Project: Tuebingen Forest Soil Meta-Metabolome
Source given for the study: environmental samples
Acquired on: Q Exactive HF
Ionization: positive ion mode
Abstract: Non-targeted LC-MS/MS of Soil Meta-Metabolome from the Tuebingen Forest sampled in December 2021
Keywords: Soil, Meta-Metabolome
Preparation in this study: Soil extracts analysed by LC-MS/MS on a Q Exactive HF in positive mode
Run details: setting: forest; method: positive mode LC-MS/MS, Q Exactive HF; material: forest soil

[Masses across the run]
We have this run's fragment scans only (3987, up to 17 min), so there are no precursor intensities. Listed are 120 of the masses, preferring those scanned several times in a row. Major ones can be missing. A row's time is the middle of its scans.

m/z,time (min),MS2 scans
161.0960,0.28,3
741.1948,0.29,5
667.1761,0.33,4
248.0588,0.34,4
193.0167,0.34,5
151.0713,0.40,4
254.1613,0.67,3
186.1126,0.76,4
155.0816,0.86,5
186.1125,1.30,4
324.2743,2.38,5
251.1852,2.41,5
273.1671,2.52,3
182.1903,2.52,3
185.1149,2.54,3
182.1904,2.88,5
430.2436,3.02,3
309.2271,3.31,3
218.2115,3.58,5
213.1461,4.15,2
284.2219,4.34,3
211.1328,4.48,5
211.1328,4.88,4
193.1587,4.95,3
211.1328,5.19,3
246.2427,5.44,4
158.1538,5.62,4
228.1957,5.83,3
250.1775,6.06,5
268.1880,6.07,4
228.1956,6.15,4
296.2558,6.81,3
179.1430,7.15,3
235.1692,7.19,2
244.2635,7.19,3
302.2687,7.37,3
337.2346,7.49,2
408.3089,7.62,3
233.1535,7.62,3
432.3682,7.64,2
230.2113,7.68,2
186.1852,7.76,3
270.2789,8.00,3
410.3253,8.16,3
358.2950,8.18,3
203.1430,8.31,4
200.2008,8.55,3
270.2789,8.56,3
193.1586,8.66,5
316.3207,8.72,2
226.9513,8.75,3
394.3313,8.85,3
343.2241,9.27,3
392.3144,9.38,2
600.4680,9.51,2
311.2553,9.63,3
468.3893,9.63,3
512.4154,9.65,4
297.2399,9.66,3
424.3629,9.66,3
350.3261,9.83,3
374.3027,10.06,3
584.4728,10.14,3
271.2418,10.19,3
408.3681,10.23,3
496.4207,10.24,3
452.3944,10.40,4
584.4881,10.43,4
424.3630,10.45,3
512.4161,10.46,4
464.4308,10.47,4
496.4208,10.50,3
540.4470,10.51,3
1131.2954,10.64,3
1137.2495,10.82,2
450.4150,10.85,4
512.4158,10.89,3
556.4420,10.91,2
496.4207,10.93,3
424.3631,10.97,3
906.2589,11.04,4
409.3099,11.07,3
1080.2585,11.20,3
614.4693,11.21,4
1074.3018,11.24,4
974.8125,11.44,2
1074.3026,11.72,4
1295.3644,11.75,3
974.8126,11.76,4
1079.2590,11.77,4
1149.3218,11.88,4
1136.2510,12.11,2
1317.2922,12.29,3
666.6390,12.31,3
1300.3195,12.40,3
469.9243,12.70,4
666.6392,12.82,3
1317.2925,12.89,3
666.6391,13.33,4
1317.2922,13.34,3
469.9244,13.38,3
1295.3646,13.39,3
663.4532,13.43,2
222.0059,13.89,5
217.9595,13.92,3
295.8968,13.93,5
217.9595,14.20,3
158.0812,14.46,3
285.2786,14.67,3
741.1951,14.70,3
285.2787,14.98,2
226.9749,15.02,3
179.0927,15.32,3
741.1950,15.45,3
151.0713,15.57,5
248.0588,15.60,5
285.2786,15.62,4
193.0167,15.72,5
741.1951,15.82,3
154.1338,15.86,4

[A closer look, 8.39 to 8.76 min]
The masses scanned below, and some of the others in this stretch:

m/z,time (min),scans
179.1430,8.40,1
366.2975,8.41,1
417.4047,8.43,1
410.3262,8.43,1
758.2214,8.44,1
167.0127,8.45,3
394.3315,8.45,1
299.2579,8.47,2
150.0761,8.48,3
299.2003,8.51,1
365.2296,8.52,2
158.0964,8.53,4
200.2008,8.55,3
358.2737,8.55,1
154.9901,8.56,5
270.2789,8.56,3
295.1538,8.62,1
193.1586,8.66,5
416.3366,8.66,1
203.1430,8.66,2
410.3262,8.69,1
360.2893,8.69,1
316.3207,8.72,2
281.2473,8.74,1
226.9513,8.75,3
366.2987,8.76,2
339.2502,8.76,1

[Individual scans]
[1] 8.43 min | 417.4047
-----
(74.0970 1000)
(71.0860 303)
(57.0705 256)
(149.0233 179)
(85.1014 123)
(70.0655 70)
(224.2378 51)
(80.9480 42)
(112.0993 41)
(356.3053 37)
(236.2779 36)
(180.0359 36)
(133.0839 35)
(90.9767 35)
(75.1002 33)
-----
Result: Ranked ion formulas (unconfirmed): C24H53N2O3+, score 0.60. The first would be C24H52N2O3 as [M+H]+. If C24H53N2O3+: peaks explained: 224.2378 C15H30N+, 85.1014 C6H13+, 74.0970 C4H12N+, 71.0860 C5H11+, 70.0655 C4H8N+, 57.0705 C4H9+. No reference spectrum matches.

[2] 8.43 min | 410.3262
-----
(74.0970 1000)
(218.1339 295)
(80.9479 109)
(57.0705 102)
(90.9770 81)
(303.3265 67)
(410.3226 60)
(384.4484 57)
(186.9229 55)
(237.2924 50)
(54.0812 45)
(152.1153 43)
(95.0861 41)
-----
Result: Composition C24H44NO4+; not identified further. A better scan would help confirm this. (p = 0.95).
Fragment ions: 95.0861 C7H11+; 57.0705 C4H9+

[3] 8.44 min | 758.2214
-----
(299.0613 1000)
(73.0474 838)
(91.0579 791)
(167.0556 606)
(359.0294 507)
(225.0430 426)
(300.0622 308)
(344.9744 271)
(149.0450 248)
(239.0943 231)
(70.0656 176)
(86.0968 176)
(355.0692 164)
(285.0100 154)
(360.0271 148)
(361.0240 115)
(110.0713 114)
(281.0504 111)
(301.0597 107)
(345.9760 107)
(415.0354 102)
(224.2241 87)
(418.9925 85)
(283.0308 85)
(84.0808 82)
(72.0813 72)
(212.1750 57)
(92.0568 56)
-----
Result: Low-mass fragments fit 149.0450 C5H9O5+, 110.0713 C5H8N3+, 86.0968 C5H12N+, 84.0808 C5H10N+, 72.0813 C4H10N+, 70.0656 C4H8N+. Often a marker: 86.0968 (leucine or isoleucine immonium), 70.0656 (proline immonium); isomers are possible. No confident formula. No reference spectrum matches.

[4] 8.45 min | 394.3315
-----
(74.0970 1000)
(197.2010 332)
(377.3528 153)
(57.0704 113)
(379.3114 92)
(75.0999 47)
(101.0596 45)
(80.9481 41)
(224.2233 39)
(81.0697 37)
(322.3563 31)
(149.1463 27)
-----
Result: Composition C24H44NO3+; not identified further. (p = 0.99).
Fragment ions: 101.0596 C5H9O2+; 74.0970 C4H12N+; 57.0704 C4H9+

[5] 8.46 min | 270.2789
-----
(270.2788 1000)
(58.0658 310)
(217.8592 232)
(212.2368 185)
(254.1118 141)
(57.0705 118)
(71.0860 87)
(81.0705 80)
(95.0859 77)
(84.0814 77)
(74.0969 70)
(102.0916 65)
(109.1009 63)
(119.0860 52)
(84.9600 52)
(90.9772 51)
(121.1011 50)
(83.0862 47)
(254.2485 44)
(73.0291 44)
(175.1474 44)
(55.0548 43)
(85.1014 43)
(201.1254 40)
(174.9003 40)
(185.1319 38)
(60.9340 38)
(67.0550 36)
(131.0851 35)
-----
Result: Ion C17H36NO+, likely [M+H]+ of C17H35NO; structure open. (p = 0.80).
Fragment ions: 270.2788 precursor; 254.2485 C16H32NO+ (loss of CH4); 121.1011 C9H13+; 109.1009 C8H13+; 102.0916 C5H12NO+; 95.0859 C7H11+; 85.1014 C6H13+; 84.0814 C5H10N+; 83.0862 C6H11+; 81.0705 C6H9+; 74.0969 C4H12N+; 71.0860 C5H11+; 67.0550 C5H7+; 58.0658 C3H8N+; 57.0705 C4H9+; 55.0548 C4H7+

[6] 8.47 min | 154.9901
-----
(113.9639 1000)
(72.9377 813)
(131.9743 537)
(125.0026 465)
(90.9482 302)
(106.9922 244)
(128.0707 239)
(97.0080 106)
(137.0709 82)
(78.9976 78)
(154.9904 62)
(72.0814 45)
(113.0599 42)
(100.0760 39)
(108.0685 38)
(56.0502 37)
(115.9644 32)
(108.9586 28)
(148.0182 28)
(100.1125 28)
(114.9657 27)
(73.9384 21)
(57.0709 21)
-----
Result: Likely iron adduct ion: FeC4H7N2O+. (p = 0.90)

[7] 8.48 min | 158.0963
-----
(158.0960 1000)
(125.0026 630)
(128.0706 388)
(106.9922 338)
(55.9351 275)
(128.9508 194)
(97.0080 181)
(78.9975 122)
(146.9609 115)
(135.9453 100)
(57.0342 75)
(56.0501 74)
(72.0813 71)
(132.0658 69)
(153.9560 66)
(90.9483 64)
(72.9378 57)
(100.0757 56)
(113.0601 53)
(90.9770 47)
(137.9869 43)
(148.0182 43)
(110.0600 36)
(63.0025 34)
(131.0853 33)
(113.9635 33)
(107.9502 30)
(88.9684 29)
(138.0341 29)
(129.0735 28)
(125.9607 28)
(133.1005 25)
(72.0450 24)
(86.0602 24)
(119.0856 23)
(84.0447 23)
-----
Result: No confident formula. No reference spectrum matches.

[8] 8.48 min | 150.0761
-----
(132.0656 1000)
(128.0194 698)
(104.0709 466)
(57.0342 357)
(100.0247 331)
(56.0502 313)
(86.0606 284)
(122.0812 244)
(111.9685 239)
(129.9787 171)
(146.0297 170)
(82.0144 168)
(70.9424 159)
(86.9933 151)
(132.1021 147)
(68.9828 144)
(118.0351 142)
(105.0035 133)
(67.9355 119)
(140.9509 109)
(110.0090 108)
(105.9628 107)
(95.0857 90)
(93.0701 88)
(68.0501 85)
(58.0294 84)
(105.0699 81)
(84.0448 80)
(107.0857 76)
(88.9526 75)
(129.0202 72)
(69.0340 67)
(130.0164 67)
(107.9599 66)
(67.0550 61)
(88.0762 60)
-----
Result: Ion C5H12NO4+, likely [M+H]+ of C5H11NO4; structure open.

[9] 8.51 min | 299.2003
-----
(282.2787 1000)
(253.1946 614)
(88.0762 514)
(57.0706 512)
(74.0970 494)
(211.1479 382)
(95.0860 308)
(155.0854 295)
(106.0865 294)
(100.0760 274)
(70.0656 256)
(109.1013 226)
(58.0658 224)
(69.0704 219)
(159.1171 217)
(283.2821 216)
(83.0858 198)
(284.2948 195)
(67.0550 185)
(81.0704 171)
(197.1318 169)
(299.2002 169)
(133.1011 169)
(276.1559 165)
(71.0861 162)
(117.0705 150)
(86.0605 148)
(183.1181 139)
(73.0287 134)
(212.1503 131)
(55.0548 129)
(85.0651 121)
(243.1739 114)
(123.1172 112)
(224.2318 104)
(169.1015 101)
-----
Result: Losses from the precursor: CH2O2 to 253.1946. Low-mass fragments fit 169.1015 C13H13+, 159.1171 C12H15+, 133.1011 C10H13+, 123.1172 C9H15+, 117.0705 C9H9+, 109.1013 C8H13+, 106.0865 C4H12NO2+, 95.0860 C7H11+, 88.0762 C4H10NO+, 86.0605 C4H8NO+, 85.0651 C5H9O+, 83.0858 C6H11+, 81.0704 C6H9+, 74.0970 C4H12N+, 73.0287 C3H5O2+, 71.0861 C5H11+, 70.0656 C4H8N+, 69.0704 C5H9+, 55.0548 C4H7+. Often a marker: 70.0656 (proline immonium); isomers are possible. No confident formula. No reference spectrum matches.

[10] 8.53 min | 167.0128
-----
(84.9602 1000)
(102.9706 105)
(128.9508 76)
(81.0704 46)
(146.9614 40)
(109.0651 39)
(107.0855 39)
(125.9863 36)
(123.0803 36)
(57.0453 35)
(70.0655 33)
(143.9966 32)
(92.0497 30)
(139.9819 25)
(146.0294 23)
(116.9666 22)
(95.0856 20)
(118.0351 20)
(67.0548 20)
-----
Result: Likely inorganic or metal-containing ion. A better scan would help confirm this. (p = 0.78)

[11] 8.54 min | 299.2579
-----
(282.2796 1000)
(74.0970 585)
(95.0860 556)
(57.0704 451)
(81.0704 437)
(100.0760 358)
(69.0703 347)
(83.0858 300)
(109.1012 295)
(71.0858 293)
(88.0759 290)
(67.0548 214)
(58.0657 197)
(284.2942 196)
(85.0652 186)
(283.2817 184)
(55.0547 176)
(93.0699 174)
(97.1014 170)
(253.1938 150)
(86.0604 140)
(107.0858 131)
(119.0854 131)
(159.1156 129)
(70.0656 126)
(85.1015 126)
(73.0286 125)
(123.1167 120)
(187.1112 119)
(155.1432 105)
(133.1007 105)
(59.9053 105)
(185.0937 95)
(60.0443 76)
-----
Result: Low-mass fragments fit 155.1432 C10H19O+, 123.1167 C9H15+, 109.1012 C8H13+, 97.1014 C7H13+, 95.0860 C7H11+, 93.0699 C7H9+, 88.0759 C4H10NO+, 86.0604 C4H8NO+, 85.1015 C6H13+, 85.0652 C5H9O+, 83.0858 C6H11+, 81.0704 C6H9+, 74.0970 C4H12N+, 73.0286 C3H5O2+, 71.0858 C5H11+, 70.0656 C4H8N+, 69.0703 C5H9+, 67.0548 C5H7+, 60.0443 C2H6NO+, 58.0657 C3H8N+, 57.0704 C4H9+, 55.0547 C4H7+. No confident formula. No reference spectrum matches.

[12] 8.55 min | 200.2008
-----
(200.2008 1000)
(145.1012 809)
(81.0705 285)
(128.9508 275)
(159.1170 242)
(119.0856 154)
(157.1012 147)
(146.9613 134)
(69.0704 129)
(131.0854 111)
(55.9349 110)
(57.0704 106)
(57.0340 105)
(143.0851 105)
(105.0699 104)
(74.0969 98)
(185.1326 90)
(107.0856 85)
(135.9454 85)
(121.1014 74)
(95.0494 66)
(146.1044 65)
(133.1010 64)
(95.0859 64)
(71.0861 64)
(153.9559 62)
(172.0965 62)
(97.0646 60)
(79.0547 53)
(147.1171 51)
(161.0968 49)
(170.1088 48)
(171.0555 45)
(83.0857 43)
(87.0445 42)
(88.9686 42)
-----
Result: Ion C12H26NO+, likely [M+H]+ of C12H25NO; structure open. Much of the strong signal is not assigned to this ion.

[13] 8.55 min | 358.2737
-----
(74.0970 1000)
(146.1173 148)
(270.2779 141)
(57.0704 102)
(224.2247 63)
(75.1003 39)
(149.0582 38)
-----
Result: Best ion formula, uncertain: C23H36NO2+. Another ion of the same compound would help confirm this. (p = 0.73).
Fragment ions: 146.1173 C7H16NO2+; 74.0970 C4H12N+; 57.0704 C4H9+

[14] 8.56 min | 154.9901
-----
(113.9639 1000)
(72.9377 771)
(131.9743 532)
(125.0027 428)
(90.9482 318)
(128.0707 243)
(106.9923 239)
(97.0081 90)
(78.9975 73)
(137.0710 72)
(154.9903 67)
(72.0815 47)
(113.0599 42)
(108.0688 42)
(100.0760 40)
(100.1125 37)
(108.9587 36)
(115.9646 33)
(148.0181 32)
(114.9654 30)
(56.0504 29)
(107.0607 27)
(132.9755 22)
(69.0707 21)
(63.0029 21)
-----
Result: Likely iron adduct ion: FeC4H7N2O+. (p = 0.90)

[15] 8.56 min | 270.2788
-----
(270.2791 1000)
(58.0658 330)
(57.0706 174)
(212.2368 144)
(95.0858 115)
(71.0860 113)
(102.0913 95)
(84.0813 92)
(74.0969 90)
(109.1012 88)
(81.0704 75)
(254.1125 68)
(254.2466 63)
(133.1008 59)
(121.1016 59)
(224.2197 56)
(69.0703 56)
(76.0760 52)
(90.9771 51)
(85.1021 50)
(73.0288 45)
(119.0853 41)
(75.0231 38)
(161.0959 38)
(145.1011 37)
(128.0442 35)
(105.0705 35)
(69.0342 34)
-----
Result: Ion C17H36NO+, likely [M+H]+ of C17H35NO; structure open. (p = 0.79).
Fragment ions: 270.2791 precursor; 121.1016 C9H13+; 109.1012 C8H13+; 102.0913 C5H12NO+; 95.0858 C7H11+; 85.1021 C6H13+; 84.0813 C5H10N+; 81.0704 C6H9+; 76.0760 C3H10NO+; 74.0969 C4H12N+; 71.0860 C5H11+; 69.0703 C5H9+; 69.0342 C4H5O+; 58.0658 C3H8N+; 57.0706 C4H9+

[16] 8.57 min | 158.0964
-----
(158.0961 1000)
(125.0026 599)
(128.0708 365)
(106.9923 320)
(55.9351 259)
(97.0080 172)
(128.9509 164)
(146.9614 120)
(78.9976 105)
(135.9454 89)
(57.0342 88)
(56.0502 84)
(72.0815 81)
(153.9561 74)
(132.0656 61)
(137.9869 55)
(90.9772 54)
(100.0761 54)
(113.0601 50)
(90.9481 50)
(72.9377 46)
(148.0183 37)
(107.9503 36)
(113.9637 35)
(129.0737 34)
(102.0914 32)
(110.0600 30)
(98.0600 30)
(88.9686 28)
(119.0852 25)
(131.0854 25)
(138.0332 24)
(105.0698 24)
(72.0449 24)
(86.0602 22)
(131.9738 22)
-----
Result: No confident formula. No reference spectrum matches.

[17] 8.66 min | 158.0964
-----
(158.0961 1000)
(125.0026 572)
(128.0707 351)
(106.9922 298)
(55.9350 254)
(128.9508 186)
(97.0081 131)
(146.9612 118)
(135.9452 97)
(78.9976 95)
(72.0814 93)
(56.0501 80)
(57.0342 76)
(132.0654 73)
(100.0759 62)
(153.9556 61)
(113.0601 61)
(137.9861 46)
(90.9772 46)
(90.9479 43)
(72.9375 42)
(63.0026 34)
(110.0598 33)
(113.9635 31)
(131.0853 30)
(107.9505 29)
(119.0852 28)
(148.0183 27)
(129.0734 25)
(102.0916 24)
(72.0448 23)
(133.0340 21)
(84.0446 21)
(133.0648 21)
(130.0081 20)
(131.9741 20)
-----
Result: Low-mass fragments fit 56.0501 C3H6N+. No confident formula. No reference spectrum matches.

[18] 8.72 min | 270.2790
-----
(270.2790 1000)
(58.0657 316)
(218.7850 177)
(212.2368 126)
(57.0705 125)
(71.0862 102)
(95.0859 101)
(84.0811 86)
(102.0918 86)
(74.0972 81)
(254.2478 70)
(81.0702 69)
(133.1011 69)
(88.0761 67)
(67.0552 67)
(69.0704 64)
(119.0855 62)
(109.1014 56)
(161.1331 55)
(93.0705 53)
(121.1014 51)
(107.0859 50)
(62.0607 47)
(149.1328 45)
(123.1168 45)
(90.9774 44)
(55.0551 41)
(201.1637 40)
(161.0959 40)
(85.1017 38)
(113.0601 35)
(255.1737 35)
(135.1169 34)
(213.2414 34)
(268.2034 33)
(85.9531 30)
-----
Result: Ion C17H36NO+, likely [M+H]+ of C17H35NO; structure open. (p = 0.79).
Fragment ions: 270.2790 precursor; 254.2478 C16H32NO+ (loss of CH4); 135.1169 C10H15+; 123.1168 C9H15+; 121.1014 C9H13+; 109.1014 C8H13+; 107.0859 C8H11+; 102.0918 C5H12NO+; 95.0859 C7H11+; 93.0705 C7H9+; 88.0761 C4H10NO+; 85.1017 C6H13+; 84.0811 C5H10N+; 81.0702 C6H9+; 74.0972 C4H12N+; 71.0862 C5H11+; 69.0704 C5H9+; 67.0552 C5H7+; 62.0607 C2H8NO+; 58.0657 C3H8N+; 57.0705 C4H9+; 55.0551 C4H7+

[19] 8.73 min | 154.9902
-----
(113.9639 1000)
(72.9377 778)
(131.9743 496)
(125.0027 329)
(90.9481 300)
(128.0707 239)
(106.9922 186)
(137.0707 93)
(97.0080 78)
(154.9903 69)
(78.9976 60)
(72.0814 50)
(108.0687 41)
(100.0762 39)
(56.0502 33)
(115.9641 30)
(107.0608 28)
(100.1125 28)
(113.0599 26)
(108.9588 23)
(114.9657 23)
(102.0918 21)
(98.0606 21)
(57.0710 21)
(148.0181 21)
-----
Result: Likely iron adduct ion: FeC4H7N2O+. (p = 0.90)

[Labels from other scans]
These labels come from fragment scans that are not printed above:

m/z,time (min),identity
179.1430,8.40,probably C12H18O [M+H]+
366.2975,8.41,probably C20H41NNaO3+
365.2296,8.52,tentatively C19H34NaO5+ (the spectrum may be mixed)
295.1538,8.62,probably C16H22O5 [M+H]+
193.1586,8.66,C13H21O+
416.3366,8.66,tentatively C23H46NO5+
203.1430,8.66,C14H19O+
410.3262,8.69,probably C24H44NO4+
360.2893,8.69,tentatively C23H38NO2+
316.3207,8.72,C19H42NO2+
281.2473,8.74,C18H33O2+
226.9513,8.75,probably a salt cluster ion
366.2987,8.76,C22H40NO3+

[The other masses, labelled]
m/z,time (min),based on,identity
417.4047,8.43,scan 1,unassigned
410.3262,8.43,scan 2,probably C24H44NO4+
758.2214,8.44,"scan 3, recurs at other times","unassigned (perhaps background, or a peak's tail)"
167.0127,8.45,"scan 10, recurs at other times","probably an inorganic or metal-containing ion (perhaps background, or a peak's tail)"
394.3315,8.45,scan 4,C24H44NO3+
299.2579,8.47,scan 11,unassigned
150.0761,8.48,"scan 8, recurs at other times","probably C5H11NO4 [M+H]+ (perhaps background, or a peak's tail)"
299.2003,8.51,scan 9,unassigned
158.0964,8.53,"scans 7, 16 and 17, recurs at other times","unassigned (perhaps background, or a peak's tail)"
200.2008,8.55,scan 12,probably C12H25NO [M+H]+ (the spectrum may be mixed)
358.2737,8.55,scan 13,tentatively C23H36NO2+
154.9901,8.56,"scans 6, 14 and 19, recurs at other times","probably an iron adduct ion (perhaps background, or a peak's tail)"
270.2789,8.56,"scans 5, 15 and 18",probably C17H35NO [M+H]+
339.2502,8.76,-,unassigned